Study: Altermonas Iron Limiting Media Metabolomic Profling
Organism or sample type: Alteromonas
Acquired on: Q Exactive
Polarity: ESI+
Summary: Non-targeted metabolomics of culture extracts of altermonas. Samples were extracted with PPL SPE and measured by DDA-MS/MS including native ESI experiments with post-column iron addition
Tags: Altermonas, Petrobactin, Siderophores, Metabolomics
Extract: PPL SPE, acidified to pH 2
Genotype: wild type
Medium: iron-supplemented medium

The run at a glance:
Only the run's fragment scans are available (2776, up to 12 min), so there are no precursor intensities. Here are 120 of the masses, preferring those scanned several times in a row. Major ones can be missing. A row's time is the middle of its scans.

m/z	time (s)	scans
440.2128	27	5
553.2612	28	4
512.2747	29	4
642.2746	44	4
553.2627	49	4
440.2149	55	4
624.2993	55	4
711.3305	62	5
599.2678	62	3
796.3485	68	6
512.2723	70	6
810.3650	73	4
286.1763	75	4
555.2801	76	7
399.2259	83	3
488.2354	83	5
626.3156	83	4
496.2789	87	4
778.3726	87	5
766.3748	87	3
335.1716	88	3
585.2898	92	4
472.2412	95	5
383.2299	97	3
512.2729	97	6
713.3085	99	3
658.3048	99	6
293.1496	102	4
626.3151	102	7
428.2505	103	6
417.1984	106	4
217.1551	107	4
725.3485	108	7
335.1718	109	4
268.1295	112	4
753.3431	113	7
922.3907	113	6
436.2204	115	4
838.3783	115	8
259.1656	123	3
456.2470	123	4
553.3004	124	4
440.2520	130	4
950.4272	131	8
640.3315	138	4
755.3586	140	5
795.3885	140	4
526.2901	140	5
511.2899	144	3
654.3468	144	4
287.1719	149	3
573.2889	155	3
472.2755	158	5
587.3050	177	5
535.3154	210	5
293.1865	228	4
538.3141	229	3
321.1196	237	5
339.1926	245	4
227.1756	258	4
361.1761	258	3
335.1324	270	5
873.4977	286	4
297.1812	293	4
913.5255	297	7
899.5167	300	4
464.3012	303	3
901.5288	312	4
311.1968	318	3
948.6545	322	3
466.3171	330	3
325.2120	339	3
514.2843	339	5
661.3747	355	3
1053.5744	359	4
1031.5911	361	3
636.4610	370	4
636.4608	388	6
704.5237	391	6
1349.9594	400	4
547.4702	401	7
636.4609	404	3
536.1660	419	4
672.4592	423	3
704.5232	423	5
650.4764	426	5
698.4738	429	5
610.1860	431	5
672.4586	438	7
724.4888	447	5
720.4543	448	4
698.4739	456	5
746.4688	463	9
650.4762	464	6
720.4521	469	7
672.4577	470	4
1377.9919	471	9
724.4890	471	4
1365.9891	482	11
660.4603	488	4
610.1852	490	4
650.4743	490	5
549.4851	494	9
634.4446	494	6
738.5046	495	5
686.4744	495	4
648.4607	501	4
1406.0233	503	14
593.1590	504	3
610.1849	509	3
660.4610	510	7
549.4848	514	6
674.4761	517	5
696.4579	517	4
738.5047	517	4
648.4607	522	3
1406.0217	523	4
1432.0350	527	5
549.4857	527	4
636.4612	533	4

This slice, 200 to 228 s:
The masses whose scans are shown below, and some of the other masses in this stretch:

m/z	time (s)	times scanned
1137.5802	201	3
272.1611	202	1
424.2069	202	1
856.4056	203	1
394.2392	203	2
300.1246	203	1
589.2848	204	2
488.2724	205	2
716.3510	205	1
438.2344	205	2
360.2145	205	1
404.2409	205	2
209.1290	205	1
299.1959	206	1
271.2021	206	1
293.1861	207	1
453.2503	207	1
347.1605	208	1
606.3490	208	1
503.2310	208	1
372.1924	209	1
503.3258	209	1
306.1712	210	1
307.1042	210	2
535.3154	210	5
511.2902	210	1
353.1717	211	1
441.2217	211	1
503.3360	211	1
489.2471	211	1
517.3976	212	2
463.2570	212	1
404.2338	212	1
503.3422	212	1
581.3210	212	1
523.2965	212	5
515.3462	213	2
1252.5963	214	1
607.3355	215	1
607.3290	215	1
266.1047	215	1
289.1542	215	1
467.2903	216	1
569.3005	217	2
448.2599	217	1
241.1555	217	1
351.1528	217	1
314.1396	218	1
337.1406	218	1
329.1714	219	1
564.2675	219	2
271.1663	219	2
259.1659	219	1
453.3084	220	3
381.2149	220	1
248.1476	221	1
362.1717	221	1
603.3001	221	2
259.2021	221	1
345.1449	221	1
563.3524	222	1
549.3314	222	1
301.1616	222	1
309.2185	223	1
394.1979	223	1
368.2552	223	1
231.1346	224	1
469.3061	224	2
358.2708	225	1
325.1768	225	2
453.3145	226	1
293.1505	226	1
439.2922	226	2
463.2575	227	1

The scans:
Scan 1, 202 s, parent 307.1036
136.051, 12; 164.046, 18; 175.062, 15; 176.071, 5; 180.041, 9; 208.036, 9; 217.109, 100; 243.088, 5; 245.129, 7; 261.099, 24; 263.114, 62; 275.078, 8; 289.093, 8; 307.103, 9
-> C13H15N4O5+; most likely C13H14N4O5 as [M+H]+. No structure assigned. Confidence 0.95.
Peak assignments: m/z 307.103 C13H15N4O5+ precursor; m/z 289.093 C13H13N4O4+ (loss of H2O); m/z 275.078 C12H11N4O4+ (loss of CH4O); m/z 263.114 C12H15N4O3+ (loss of CO2); m/z 261.099 C12H13N4O3+ (loss of CH2O2); m/z 243.088 C12H11N4O2+ (loss of CH2O2 + H2O); m/z 217.109 C11H13N4O+ (loss of C2H2O4); m/z 208.036 C8H6N3O4+ (loss of C5H9NO); m/z 180.041 C7H6N3O3+; m/z 176.071 C10H10NO2+; m/z 175.062 C8H7N4O+; m/z 164.046 C7H6N3O2+; m/z 136.051 C6H6N3O+

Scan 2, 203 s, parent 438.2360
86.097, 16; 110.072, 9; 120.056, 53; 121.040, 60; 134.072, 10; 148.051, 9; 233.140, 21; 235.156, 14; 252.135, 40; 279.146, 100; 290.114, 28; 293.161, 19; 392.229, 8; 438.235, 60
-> C20H32N5O6+; most likely C20H31N5O6 as [M+H]+. No structure assigned. Confidence 0.80.
Peak assignments: m/z 438.235 C20H32N5O6+ precursor; m/z 392.229 C19H30N5O4+ (loss of CH2O2); m/z 293.161 C14H21N4O3+; m/z 290.114 C14H16N3O4+; m/z 279.146 C13H19N4O3+; m/z 252.135 C12H18N3O3+; m/z 235.156 C12H19N4O+; m/z 233.140 C12H17N4O+; m/z 148.051 C7H6N3O+; m/z 134.072 C7H8N3+; m/z 121.040 C6H5N2O+; m/z 120.056 C6H6N3+; m/z 110.072 C5H8N3+; m/z 86.097 C5H12N+

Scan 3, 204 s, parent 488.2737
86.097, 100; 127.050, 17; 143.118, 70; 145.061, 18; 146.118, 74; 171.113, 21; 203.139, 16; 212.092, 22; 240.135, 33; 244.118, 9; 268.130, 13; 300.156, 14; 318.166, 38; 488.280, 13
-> C21H38N5O8+; most likely C21H37N5O8 as [M+H]+. No structure assigned. This scan alone may not settle the call. Confidence 0.72.
Peak assignments: m/z 318.166 C13H24N3O6+; m/z 300.156 C13H22N3O5+; m/z 268.130 C12H18N3O4+; m/z 244.118 C11H18NO5+; m/z 240.135 C11H18N3O3+; m/z 212.092 C10H14NO4+; m/z 203.139 C9H19N2O3+; m/z 171.113 C8H15N2O2+; m/z 146.118 C7H16NO2+; m/z 145.061 C5H9N2O3+; m/z 143.118 C7H15N2O+; m/z 127.050 C5H7N2O2+; m/z 86.097 C5H12N+

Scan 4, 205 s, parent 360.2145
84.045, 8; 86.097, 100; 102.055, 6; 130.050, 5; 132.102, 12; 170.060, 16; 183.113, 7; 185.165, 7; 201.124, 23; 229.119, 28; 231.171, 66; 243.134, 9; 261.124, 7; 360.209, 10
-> Best formula C16H29N3O6 as [M+H]+; not identified further.
Peak assignments: m/z 360.209 C16H30N3O6+ precursor; m/z 261.124 C14H17N2O3+; m/z 243.134 C11H19N2O4+; m/z 231.171 C11H23N2O3+; m/z 229.119 C10H17N2O4+; m/z 201.124 C9H17N2O3+; m/z 185.165 C10H21N2O+; m/z 183.113 C9H15N2O2+; m/z 170.060 C11H8NO+; m/z 132.102 C6H14NO2+; m/z 130.050 C5H8NO3+; m/z 102.055 C4H8NO2+; m/z 86.097 C5H12N+; m/z 84.045 C4H6NO+

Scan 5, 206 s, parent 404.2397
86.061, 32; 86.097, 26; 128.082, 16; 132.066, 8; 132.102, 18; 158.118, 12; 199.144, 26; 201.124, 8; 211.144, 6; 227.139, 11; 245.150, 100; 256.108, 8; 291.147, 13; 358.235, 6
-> C18H34N3O7+; most likely C18H33N3O7 as [M+H]+. No structure assigned. Confidence 0.94.
Peak assignments: m/z 358.235 C17H32N3O5+ (loss of CH2O2); m/z 291.147 C16H21NO4+•; m/z 245.150 C11H21N2O4+; m/z 227.139 C11H19N2O3+; m/z 211.144 C11H19N2O2+; m/z 201.124 C9H17N2O3+; m/z 199.144 C10H19N2O2+; m/z 158.118 C8H16NO2+; m/z 132.102 C6H14NO2+; m/z 132.066 C5H10NO3+; m/z 128.082 C5H10N3O+; m/z 86.097 C5H12N+; m/z 86.061 C4H8NO+

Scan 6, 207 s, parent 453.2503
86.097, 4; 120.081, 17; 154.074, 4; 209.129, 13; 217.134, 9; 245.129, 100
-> The ion is C25H33N4O4+. Confidence 0.97. Class: Carboxylic acids and derivatives.
Peak assignments: m/z 245.129 C14H17N2O2+; m/z 217.134 C13H17N2O+; m/z 209.129 C11H17N2O2+; m/z 120.081 C8H10N+; m/z 86.097 C5H12N+

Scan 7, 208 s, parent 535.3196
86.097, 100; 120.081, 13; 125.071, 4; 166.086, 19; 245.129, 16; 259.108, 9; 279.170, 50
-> Small ions: 120.081 C8H10N+, 86.097 C5H12N+. Possible markers: 86.097 (leucine or isoleucine immonium). Ranked ion formulas (unconfirmed): C29H47N2O5S+ 0.17.

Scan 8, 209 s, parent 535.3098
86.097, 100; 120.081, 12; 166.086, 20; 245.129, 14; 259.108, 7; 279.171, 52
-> Small ions: 120.081 C8H10N+, 86.097 C5H12N+. Possible markers: 86.097 (leucine or isoleucine immonium).

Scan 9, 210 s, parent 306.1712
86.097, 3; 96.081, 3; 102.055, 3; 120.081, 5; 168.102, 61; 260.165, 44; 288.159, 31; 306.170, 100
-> C17H24NO4+; most likely C17H23NO4 as [M+H]+. No structure assigned. Confidence 0.91.
Peak assignments: m/z 306.170 C17H24NO4+ precursor; m/z 288.159 C17H22NO3+ (loss of H2O); m/z 260.165 C16H22NO2+ (loss of CH2O2); m/z 168.102 C9H14NO2+; m/z 120.081 C8H10N+; m/z 102.055 C4H8NO2+; m/z 96.081 C6H10N+; m/z 86.097 C5H12N+

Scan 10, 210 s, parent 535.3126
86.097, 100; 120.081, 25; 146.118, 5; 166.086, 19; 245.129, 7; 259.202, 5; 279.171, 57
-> Small ions: 146.118 C7H16NO2+, 120.081 C8H10N+, 86.097 C5H12N+. Possible markers: 120.081 (phenylalanine immonium), 86.097 (leucine or isoleucine immonium). Ranked ion formulas (unconfirmed): C27H43N4O7+ 0.19.

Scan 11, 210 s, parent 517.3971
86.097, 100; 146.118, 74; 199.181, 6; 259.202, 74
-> The ion is C26H53N4O6+. Confidence 0.98. Class: Carboxylic acids and derivatives.
Peak assignments: m/z 259.202 C13H27N2O3+; m/z 199.181 C11H23N2O+; m/z 146.118 C7H16NO2+; m/z 86.097 C5H12N+

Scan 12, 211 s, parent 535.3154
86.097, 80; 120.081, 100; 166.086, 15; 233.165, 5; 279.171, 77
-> Small ions: 120.081 C8H10N+, 86.097 C5H12N+. Possible markers: 120.081 (phenylalanine immonium), 86.097 (leucine or isoleucine immonium).

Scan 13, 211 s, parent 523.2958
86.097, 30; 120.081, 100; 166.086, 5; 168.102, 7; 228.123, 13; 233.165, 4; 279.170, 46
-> Small ions: 120.081 C8H10N+, 86.097 C5H12N+. Possible markers: 120.081 (phenylalanine immonium), 86.097 (leucine or isoleucine immonium).

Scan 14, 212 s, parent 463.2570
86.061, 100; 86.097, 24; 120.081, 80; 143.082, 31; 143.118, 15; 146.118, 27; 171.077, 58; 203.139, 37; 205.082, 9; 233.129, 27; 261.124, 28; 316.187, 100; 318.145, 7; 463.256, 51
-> C23H35N4O6+; most likely C23H34N4O6 as [M+H]+. No structure assigned. Confidence 0.97.
Peak assignments: m/z 463.256 C23H35N4O6+ precursor; m/z 318.145 C16H20N3O4+; m/z 316.187 C14H26N3O5+; m/z 261.124 C14H17N2O3+; m/z 233.129 C13H17N2O2+; m/z 205.082 C7H13N2O5+; m/z 203.139 C9H19N2O3+; m/z 171.077 C7H11N2O3+; m/z 146.118 C7H16NO2+; m/z 143.118 C7H15N2O+; m/z 143.082 C6H11N2O2+; m/z 120.081 C8H10N+; m/z 86.097 C5H12N+; m/z 86.061 C4H8NO+

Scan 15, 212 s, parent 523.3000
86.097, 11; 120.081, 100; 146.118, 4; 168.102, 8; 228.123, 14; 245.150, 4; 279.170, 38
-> Small ions: 120.081 C8H10N+, 86.097 C5H12N+. Possible markers: 120.081 (phenylalanine immonium). Ranked ion formulas (unconfirmed): C27H43N2O8+ 0.11.

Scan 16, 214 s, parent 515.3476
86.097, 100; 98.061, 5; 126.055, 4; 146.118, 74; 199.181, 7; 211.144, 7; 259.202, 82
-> Small ions: 146.118 C7H16NO2+, 86.097 C5H12N+. Possible markers: 86.097 (leucine or isoleucine immonium). Ranked ion formulas (unconfirmed): C30H47N2O5+ 0.32.

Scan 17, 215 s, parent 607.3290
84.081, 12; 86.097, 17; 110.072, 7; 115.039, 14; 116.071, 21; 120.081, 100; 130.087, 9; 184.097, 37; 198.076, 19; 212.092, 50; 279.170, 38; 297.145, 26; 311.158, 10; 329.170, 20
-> Small ions: 130.087 C6H12NO2+, 120.081 C8H10N+, 116.071 C5H10NO2+, 115.039 C5H7O3+, 86.097 C5H12N+, 84.081 C5H10N+. Possible markers: 120.081 (phenylalanine immonium), 86.097 (leucine or isoleucine immonium).

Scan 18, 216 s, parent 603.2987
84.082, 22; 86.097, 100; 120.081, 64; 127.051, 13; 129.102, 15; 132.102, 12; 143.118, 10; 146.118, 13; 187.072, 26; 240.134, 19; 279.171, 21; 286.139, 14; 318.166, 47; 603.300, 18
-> Small ions: 146.118 C7H16NO2+, 143.118 C7H15N2O+, 132.102 C6H14NO2+, 129.102 C6H13N2O+, 127.051 C5H7N2O2+, 120.081 C8H10N+, 86.097 C5H12N+, 84.082 C5H10N+. Possible markers: 120.081 (phenylalanine immonium), 86.097 (leucine or isoleucine immonium), 84.082 (lysine or pipecolate immonium). Ranked ion formulas (unconfirmed): C25H43N6O11+ 0.40.

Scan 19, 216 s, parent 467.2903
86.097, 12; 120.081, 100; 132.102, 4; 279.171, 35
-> Ion formula probably C28H39N2O4+. Confidence 0.65.
Peak assignments: m/z 279.171 C15H23N2O3+; m/z 132.102 C6H14NO2+; m/z 120.081 C8H10N+; m/z 86.097 C5H12N+

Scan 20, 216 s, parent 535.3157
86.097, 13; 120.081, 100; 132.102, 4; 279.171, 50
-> Small ions: 120.081 C8H10N+, 86.097 C5H12N+. Possible markers: 120.081 (phenylalanine immonium).

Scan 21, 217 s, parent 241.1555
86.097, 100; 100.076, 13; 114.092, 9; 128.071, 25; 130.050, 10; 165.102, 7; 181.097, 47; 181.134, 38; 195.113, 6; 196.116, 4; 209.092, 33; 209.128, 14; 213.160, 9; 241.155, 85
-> C12H21N2O3+; most likely C12H20N2O3 as [M+H]+. No structure assigned. This scan alone may not settle the call. Confidence 0.73.
Chance of each structure for C12H20N2O3 [M+H]+: Gallaecimonamide B, COC12CCCN1C(=O)C(CC(C)C)NC2=O (0.17); Methylcordysinin A, COC1CCC2C(=O)NC(CC(C)C)C(=O)N12 (0.10); other (0.73)
Peak assignments: m/z 241.155 C12H21N2O3+ precursor; m/z 213.160 C11H21N2O2+ (loss of CO); m/z 209.128 C11H17N2O2+ (loss of CH4O); m/z 195.113 C10H15N2O2+ (loss of C2H6O); m/z 181.134 C10H17N2O+ (loss of C2H4O2); m/z 181.097 C9H13N2O2+ (loss of C3H8O); m/z 165.102 C9H13N2O+ (loss of C3H8O2); m/z 130.050 C5H8NO3+; m/z 128.071 C6H10NO2+; m/z 114.092 C6H12NO+; m/z 100.076 C5H10NO+; m/z 86.097 C5H12N+

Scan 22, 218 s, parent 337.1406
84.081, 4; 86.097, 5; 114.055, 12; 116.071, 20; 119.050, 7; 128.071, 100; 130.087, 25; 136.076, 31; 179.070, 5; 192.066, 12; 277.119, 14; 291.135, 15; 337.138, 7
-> C16H21N2O6+; most likely C16H20N2O6 as [M+H]+. No structure assigned. Confidence 0.96. Class: Carboxylic acids and derivatives.
Peak assignments: m/z 337.138 C16H21N2O6+ precursor; m/z 291.135 C15H19N2O4+ (loss of CH2O2); m/z 277.119 C14H17N2O4+ (loss of C2H4O2); m/z 192.066 C10H10NO3+; m/z 179.070 C10H11O3+; m/z 136.076 C8H10NO+; m/z 130.087 C6H12NO2+; m/z 128.071 C6H10NO2+; m/z 119.050 C8H7O+; m/z 116.071 C5H10NO2+; m/z 114.055 C5H8NO2+; m/z 86.097 C5H12N+; m/z 84.081 C5H10N+

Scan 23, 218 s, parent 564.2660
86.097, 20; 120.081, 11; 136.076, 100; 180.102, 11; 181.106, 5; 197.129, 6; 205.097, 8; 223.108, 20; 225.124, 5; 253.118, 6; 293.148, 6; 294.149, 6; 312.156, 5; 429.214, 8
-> Small ions: 136.076 C8H10NO+, 120.081 C8H10N+, 86.097 C5H12N+. Possible markers: 136.076 (tyrosine immonium), 86.097 (leucine or isoleucine immonium).

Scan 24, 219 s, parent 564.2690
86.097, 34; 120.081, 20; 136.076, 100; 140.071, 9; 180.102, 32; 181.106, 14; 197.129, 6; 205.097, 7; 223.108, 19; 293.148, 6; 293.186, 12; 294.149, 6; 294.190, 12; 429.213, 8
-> Small ions: 140.071 C7H10NO2+, 136.076 C8H10NO+, 120.081 C8H10N+, 86.097 C5H12N+. Possible markers: 136.076 (tyrosine immonium), 120.081 (phenylalanine immonium), 86.097 (leucine or isoleucine immonium).

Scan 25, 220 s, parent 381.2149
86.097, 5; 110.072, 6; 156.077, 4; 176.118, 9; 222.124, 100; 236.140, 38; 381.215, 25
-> Small ions: 86.097 C5H12N+. Ranked ion formulas (unconfirmed): C18H29N4O5+ 0.16.

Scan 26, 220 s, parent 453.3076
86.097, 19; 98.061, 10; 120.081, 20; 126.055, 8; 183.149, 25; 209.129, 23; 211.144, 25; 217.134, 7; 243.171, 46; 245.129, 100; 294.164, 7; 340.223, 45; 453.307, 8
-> C23H41N4O5+; most likely C23H40N4O5 as [M+H]+. No structure assigned. Confidence 0.94.
Chance of each structure for C23H40N4O5 [M+H]+: CCC(C)C(N)C(=O)N1CCCC1C(=O)N1CCCC1C(=O)NC(CC(C)C)C(=O)OC (in silico) (0.06); COC(=O)C(CC(C)C)NC(=O)C1CCCN1C(=O)C1CCCN1C(=O)C(N)CC(C)C (in silico) (0.04); other (0.90)
Peak assignments: m/z 453.307 C23H41N4O5+ precursor; m/z 340.223 C17H30N3O4+; m/z 245.129 C14H17N2O2+; m/z 243.171 C12H23N2O3+; m/z 217.134 C13H17N2O+; m/z 211.144 C11H19N2O2+; m/z 209.129 C11H17N2O2+; m/z 183.149 C10H19N2O+; m/z 126.055 C6H8NO2+; m/z 120.081 C8H10N+; m/z 98.061 C5H8NO+; m/z 86.097 C5H12N+

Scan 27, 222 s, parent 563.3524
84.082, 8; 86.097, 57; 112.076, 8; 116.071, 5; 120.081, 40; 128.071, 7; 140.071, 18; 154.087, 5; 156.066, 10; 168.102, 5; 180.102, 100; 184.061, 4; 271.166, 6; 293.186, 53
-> Small ions: 156.066 C7H10NO3+, 154.087 C8H12NO2+, 140.071 C7H10NO2+, 128.071 C6H10NO2+, 120.081 C8H10N+, 116.071 C5H10NO2+, 112.076 C6H10NO+, 86.097 C5H12N+, 84.082 C5H10N+. Possible markers: 120.081 (phenylalanine immonium), 86.097 (leucine or isoleucine immonium). Ranked ion formulas (unconfirmed): C31H51N2O5S+ 0.12.

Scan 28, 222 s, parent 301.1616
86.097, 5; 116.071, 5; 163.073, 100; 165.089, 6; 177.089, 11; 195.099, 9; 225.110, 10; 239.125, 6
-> C11H21N6O4+; most likely C11H20N6O4 as [M+H]+. No structure assigned. Confidence 0.93.
Chance of each structure: COCNc1nc(N(CO)COC)nc(N(CO)COC)n1 as [M+H-H2O]+ (0.18); COCNc1nc(NC(C)=O)nc(N(COC)COC)n1 as [M+H]+ (0.07); COCN(CO)c1nc(NCO)nc(N(COC)COC)n1 as [M+H-H2O]+ (0.06); COCNc1nc(N(C)COC)nc(N(C=O)COC)n1 as [M+H]+ (0.04); other (0.65)
Peak assignments: m/z 239.125 C9H15N6O2+ (loss of C2H6O2); m/z 225.110 C8H13N6O2+ (loss of C3H8O2); m/z 195.099 C7H11N6O+; m/z 165.089 C6H9N6+; m/z 163.073 C6H7N6+; m/z 116.071 C5H10NO2+; m/z 86.097 C5H12N+

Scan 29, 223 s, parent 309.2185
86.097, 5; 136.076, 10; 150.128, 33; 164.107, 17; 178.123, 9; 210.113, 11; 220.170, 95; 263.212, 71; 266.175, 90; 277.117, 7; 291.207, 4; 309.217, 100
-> C17H29N2O3+; most likely C17H28N2O3 as [M+H]+. No structure assigned. Confidence 0.81.
Peak assignments: m/z 309.217 C17H29N2O3+ precursor; m/z 291.207 C17H27N2O2+ (loss of H2O); m/z 266.175 C15H24NO3+ (loss of C2H5N); m/z 263.212 C16H27N2O+ (loss of CH2O2); m/z 220.170 C14H22NO+ (loss of C3H7NO2); m/z 210.113 C11H16NO3+ (loss of C6H13N); m/z 178.123 C11H16NO+; m/z 164.107 C10H14NO+; m/z 150.128 C10H16N+; m/z 136.076 C8H10NO+; m/z 86.097 C5H12N+

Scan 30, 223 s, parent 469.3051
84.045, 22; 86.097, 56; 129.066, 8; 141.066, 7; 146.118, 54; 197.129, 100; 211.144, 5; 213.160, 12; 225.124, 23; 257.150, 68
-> Small ions: 146.118 C7H16NO2+, 141.066 C6H9N2O2+, 129.066 C5H9N2O2+, 86.097 C5H12N+, 84.045 C4H6NO+. Possible markers: 86.097 (leucine or isoleucine immonium), 84.045 (glutamate or glutamine fragment). Ranked ion formulas (unconfirmed): C28H41N2O4+ 0.11.

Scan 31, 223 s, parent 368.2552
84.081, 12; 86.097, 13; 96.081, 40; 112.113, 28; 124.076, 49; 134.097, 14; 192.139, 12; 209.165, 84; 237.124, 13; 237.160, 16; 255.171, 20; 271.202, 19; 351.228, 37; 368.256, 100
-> Ion formula probably C19H34N3O4+. Confidence 0.80.
Peak assignments: m/z 368.256 C19H34N3O4+ precursor; m/z 351.228 C19H31N2O4+ (loss of NH3); m/z 271.202 C14H27N2O3+ (loss of C5H7NO); m/z 255.171 C13H23N2O3+; m/z 237.160 C13H21N2O2+; m/z 237.124 C12H17N2O3+; m/z 209.165 C12H21N2O+; m/z 192.139 C12H18NO+; m/z 134.097 C9H12N+; m/z 124.076 C7H10NO+; m/z 112.113 C7H14N+; m/z 96.081 C6H10N+; m/z 86.097 C5H12N+; m/z 84.081 C5H10N+

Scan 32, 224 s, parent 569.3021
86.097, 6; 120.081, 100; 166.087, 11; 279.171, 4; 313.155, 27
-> Small ions: 120.081 C8H10N+, 86.097 C5H12N+. Possible markers: 120.081 (phenylalanine immonium). Ranked ion formulas (unconfirmed): C35H41N2O5+ 0.28.

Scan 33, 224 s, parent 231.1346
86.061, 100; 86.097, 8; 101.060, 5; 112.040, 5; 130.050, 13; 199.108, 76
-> C10H19N2O4+; most likely C10H18N2O4 as [M+H]+. No structure assigned. Confidence 0.91.
Peak assignments: m/z 199.108 C9H15N2O3+ (loss of CH4O); m/z 130.050 C5H8NO3+; m/z 112.040 C5H6NO2+; m/z 101.060 C5H9O2+; m/z 86.097 C5H12N+; m/z 86.061 C4H8NO+

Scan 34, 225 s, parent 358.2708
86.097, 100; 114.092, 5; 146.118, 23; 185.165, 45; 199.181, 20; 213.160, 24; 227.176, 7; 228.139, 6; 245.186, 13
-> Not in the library, but it fragments like H-Leu-Ile-OH (CCC(C)C(NC(=O)C(N)CC(C)C)C(=O)O) offset by +113.0841 = +C6H11NO. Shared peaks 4, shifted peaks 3. So [M+H]+ of C18H35N3O4. Treat the relationship as a lead only.
Peak assignments: m/z 245.186 C12H25N2O3+; m/z 199.181 C11H23N2O+; m/z 185.165 C10H21N2O+; m/z 146.118 C7H16NO2+; m/z 86.097 C5H12N+

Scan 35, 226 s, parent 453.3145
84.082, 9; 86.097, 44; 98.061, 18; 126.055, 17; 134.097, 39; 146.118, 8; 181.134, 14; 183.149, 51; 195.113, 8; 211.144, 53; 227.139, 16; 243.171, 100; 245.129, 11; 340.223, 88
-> Ranked ion formulas (unconfirmed): C25H45N2O3S+ 0.69. If right, neutral C25H44N2O3S, [M+H]+. If C25H45N2O3S+: assigned ions: 245.129 C14H17N2O2+, 243.171 C12H23N2O3+, 227.139 C11H19N2O3+, 211.144 C11H19N2O2+, 195.113 C10H15N2O2+, 183.149 C10H19N2O+, 181.134 C10H17N2O+, 146.118 C7H16NO2+, 134.097 C9H12N+, 126.055 C6H8NO2+, 98.061 C5H8NO+, 86.097 C5H12N+, 84.082 C5H10N+.

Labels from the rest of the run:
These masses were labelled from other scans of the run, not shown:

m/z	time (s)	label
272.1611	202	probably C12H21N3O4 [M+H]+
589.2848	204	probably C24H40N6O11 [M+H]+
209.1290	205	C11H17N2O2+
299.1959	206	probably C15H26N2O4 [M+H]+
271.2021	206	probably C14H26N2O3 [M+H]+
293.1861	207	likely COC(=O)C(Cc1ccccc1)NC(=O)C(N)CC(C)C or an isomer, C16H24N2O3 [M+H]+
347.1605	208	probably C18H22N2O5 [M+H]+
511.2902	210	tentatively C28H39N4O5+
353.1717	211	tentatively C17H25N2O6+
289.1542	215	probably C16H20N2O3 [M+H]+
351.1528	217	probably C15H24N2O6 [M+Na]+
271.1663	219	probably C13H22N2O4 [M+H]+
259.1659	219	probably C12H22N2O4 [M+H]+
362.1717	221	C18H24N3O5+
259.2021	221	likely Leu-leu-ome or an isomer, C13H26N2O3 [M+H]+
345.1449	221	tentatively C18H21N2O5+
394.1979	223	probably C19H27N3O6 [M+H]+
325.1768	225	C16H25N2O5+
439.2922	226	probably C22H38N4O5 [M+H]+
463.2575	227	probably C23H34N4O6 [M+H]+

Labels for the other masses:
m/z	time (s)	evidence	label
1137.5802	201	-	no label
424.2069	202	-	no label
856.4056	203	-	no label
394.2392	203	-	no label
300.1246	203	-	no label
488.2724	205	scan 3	probably C21H37N5O8 [M+H]+
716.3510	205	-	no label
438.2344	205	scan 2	probably C20H31N5O6 [M+H]+
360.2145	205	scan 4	probably C16H29N3O6 [M+H]+
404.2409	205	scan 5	probably C18H33N3O7 [M+H]+
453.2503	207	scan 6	C25H33N4O4+
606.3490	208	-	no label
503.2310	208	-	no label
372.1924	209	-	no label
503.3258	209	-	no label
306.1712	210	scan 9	probably C17H23NO4 [M+H]+
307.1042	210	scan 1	probably C13H14N4O5 [M+H]+
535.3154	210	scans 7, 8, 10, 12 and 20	no label
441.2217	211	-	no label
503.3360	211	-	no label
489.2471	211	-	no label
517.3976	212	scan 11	C26H53N4O6+
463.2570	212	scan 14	probably C23H34N4O6 [M+H]+
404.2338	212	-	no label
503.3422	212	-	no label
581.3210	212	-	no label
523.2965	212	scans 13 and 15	no label
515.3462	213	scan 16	no label
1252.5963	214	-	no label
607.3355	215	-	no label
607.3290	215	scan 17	no label
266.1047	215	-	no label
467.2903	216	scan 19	tentatively C28H39N2O4+
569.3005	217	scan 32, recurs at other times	no label (perhaps background, or a peak's tail)
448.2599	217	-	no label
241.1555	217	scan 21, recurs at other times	probably C12H20N2O3 [M+H]+ (perhaps background, or a peak's tail)
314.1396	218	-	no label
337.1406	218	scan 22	probably C16H20N2O6 [M+H]+
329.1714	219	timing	probably [M+H]+ of the molecule that gives 351.1528 (C15H24N2O6)
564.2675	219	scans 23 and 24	no label
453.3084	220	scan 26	probably C23H40N4O5 [M+H]+
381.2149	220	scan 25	no label
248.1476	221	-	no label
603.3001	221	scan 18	no label
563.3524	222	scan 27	no label
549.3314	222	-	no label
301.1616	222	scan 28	probably C11H20N6O4 [M+H]+
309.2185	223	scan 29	probably C17H28N2O3 [M+H]+
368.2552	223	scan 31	tentatively C19H34N3O4+
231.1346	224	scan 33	probably C10H18N2O4 [M+H]+
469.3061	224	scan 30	no label
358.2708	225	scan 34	probably C18H35N3O4 [M+H]+
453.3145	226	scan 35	no label
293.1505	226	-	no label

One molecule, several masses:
- At 217 s, 2 masses probably come from one molecule, C15H24N2O6: 351.1528 [M+Na]+ and 329.1714 [M+H]+.